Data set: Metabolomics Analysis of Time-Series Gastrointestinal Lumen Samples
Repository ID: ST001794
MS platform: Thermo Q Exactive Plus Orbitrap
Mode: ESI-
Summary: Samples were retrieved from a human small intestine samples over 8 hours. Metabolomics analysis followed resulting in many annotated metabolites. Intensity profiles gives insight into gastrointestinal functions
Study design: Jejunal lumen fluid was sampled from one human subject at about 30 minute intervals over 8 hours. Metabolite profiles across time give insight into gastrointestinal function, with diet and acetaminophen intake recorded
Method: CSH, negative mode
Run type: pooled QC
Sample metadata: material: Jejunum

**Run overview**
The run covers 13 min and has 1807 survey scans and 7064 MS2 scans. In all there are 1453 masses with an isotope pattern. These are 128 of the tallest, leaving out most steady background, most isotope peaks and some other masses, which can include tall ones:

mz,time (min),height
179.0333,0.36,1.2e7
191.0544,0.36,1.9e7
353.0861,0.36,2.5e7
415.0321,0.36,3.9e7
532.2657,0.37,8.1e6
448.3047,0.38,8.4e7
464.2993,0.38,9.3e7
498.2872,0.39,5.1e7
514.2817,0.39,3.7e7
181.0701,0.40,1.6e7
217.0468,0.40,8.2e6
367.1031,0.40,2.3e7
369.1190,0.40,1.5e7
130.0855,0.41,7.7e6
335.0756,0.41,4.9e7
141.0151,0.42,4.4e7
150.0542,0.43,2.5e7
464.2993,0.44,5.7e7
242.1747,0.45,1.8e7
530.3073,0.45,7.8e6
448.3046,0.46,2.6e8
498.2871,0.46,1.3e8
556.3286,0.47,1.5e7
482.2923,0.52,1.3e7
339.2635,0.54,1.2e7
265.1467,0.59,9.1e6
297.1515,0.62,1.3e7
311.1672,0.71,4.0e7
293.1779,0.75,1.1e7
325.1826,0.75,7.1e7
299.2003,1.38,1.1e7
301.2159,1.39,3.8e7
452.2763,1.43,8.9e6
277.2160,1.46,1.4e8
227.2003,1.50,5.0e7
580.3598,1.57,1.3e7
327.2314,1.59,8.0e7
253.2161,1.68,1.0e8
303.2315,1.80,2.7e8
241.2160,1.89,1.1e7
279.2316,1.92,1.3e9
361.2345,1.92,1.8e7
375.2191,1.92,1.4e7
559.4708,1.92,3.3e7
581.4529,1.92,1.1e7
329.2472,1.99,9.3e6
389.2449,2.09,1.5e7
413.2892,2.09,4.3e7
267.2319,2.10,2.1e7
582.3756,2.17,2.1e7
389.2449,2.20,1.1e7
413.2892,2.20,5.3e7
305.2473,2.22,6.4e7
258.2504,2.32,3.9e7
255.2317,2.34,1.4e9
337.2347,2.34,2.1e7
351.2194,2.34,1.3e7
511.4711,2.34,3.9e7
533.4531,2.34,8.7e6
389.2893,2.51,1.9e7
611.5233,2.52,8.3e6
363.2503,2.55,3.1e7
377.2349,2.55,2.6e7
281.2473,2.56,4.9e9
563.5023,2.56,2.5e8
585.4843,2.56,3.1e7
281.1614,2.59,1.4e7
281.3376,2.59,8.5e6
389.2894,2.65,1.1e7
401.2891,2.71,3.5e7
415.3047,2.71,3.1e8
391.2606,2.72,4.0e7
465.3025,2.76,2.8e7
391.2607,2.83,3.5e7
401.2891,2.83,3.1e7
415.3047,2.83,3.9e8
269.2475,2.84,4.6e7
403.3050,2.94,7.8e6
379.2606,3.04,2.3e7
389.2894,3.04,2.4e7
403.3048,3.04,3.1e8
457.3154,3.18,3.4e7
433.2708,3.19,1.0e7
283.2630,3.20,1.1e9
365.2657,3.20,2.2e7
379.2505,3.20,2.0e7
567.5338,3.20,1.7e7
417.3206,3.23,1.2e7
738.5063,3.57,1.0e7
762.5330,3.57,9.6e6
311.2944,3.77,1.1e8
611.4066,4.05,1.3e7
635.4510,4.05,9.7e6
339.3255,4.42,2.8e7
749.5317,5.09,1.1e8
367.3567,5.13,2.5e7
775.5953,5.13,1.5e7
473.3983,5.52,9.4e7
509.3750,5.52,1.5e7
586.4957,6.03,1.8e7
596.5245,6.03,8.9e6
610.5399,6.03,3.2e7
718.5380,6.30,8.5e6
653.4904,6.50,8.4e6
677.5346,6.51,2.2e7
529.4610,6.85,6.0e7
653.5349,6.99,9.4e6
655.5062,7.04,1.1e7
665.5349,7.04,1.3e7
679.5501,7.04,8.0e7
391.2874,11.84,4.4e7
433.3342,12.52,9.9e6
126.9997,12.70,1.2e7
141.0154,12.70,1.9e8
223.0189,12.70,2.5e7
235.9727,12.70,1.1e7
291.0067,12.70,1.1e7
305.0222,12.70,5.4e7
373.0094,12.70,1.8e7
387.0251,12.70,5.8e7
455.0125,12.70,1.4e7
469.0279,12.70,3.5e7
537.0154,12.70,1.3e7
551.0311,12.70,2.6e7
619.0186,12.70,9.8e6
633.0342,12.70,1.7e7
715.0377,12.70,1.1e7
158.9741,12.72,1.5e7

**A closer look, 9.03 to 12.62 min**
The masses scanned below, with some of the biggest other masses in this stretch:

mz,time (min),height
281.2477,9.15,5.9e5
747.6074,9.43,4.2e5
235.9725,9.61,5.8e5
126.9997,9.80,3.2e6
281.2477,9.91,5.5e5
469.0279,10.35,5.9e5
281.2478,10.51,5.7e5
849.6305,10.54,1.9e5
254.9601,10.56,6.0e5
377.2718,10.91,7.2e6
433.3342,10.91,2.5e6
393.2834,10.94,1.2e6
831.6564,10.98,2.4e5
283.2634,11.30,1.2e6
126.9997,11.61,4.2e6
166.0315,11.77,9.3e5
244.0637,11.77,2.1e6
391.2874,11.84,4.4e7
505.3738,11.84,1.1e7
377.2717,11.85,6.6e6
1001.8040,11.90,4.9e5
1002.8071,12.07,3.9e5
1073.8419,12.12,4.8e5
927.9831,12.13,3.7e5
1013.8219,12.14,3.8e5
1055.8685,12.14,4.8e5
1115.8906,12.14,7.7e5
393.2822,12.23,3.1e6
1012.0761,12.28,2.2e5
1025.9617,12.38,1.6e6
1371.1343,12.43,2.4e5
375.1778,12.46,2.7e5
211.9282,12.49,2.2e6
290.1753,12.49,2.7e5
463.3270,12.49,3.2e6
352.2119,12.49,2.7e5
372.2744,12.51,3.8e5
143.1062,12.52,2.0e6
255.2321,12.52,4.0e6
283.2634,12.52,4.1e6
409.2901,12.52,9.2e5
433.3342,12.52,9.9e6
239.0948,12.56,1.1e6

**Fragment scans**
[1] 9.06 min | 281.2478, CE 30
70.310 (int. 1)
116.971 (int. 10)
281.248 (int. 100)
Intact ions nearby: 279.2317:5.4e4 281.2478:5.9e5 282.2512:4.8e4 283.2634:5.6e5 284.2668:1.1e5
The ion is C18H33O2-. A better scan would help confirm this.

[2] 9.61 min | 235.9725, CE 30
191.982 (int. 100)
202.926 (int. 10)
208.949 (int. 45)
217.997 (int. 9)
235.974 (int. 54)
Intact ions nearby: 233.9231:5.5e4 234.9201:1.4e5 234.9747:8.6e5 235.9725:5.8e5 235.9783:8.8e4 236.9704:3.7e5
Reads as inorganic or metal-containing ion. (p = 0.65)

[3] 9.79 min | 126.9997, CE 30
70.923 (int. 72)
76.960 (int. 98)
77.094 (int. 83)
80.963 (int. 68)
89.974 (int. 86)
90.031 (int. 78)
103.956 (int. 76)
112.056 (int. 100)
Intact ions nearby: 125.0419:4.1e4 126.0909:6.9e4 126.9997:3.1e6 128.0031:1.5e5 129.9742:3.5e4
Reads as inorganic or metal-containing ion. (p = 0.65)

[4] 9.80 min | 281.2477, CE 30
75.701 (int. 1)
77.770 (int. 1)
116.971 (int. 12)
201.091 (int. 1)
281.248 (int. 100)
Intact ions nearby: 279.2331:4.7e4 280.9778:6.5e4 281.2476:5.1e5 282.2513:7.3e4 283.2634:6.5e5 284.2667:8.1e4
Ion formula probably C18H33O2-. A better scan would help confirm this.

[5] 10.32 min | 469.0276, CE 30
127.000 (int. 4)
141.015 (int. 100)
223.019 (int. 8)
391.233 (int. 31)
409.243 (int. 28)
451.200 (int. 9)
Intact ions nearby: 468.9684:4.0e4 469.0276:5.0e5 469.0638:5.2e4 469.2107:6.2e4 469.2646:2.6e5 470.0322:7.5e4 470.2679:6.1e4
Reads as salt cluster ion (C12H18O12Na5-). (p = 0.56)

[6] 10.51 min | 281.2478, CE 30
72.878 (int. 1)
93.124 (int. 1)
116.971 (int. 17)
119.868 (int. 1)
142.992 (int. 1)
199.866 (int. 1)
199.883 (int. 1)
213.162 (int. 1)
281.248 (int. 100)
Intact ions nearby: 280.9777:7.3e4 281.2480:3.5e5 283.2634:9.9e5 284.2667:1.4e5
Ion formula probably C18H33O2-.

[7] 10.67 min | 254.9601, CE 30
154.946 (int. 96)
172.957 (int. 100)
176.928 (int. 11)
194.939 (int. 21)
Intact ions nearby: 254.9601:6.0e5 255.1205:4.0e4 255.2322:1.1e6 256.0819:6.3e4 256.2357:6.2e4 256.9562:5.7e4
Reads as inorganic or metal-containing ion. (p = 0.80) The spectrum may be mixed.

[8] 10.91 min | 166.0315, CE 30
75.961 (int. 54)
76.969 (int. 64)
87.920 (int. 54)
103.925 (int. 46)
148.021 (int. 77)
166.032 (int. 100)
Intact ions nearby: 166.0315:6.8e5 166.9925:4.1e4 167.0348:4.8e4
Reads as inorganic or metal-containing ion. (p = 0.65)

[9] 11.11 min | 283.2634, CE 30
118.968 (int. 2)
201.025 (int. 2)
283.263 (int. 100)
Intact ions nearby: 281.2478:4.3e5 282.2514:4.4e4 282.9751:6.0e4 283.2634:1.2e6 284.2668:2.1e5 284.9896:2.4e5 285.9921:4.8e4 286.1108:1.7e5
Ion formula probably C18H35O2-.

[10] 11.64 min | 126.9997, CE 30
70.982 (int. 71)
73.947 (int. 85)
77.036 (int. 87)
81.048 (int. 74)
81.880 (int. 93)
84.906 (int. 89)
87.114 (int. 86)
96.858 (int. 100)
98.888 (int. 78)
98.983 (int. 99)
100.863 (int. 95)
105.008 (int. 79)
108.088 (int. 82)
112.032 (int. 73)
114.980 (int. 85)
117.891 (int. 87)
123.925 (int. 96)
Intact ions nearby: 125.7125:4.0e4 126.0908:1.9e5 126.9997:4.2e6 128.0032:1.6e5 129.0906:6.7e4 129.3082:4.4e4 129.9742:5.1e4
Reads as inorganic or metal-containing ion. (p = 0.65)

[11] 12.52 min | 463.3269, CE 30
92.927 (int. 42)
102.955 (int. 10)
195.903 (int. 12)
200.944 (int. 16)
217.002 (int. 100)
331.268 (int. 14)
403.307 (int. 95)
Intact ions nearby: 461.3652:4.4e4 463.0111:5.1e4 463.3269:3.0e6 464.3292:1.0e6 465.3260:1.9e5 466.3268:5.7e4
Ion formula probably C24H47O8-. A better scan would help confirm this. Much of the strong signal is not assigned to this ion.

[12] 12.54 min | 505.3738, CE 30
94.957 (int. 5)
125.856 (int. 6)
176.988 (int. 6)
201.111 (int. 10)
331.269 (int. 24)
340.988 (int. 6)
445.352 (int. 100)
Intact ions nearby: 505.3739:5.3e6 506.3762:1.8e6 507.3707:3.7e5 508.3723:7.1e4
Ion formula probably C27H53O8-. A better scan would help confirm this. (p = 0.88).
Peak formulas, by exact mass:
- m/z 445.352 C25H49O6- (C2H4O2 lost)

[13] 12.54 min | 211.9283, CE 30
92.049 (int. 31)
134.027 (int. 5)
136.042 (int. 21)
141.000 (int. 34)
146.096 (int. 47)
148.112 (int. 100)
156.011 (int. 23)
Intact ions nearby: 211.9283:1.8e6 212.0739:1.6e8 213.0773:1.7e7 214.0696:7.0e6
No annotation. The spectrum may be mixed.

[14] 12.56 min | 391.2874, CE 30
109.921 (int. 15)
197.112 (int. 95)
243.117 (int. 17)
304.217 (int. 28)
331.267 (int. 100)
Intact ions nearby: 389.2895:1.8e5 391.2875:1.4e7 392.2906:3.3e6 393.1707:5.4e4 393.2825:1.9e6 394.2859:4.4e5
Ion formula probably C21H43O4S-. A better scan would help confirm this. Much of the strong signal is not assigned to this ion.

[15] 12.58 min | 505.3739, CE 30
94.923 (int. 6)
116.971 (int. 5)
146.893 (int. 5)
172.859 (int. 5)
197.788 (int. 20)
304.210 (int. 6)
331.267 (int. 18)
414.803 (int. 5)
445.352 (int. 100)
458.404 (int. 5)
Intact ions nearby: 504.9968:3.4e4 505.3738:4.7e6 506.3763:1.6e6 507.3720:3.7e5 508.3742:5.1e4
Ion formula probably C27H53O8-. A better scan would help confirm this. (p = 0.88).
Peak formulas, by exact mass:
- m/z 445.352 C25H49O6- (C2H4O2 lost)

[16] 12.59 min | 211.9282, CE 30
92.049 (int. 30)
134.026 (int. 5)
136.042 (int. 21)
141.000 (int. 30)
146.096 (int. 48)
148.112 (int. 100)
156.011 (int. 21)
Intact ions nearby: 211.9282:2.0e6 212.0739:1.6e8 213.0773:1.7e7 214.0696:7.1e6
No annotation. The spectrum may be mixed.

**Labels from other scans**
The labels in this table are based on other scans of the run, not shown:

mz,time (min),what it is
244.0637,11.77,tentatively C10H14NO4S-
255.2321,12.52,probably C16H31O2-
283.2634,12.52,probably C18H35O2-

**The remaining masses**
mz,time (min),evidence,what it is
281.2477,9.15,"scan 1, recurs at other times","probably C18H33O2- (perhaps background, or a peak's tail)"
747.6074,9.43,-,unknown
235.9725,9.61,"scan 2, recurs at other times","probably an inorganic or metal-containing ion (perhaps background, or a peak's tail)"
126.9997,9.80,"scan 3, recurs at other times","probably an inorganic or metal-containing ion (perhaps background, or a peak's tail)"
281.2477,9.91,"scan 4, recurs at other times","tentatively C18H33O2- (perhaps background, or a peak's tail)"
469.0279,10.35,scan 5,probably a salt cluster ion
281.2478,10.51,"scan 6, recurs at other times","tentatively C18H33O2- (perhaps background, or a peak's tail)"
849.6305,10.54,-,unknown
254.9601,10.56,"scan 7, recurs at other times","probably an inorganic or metal-containing ion (perhaps background, or a peak's tail)"
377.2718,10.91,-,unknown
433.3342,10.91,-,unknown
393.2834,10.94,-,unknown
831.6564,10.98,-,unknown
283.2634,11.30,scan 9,tentatively C18H35O2-
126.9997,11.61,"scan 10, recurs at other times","probably an inorganic or metal-containing ion (perhaps background, or a peak's tail)"
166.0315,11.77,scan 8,probably an inorganic or metal-containing ion
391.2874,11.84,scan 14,tentatively C21H43O4S- (the spectrum may be mixed)
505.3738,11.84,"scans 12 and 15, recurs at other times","tentatively C27H53O8- (perhaps background, or a peak's tail)"
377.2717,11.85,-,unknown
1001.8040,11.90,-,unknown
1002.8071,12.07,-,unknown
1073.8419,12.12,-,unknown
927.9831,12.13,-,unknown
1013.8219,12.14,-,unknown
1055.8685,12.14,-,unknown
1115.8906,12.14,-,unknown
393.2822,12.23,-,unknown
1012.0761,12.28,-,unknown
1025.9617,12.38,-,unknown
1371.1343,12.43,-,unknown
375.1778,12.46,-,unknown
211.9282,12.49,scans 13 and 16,unknown
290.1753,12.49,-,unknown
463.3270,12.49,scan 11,tentatively C24H47O8- (the spectrum may be mixed)
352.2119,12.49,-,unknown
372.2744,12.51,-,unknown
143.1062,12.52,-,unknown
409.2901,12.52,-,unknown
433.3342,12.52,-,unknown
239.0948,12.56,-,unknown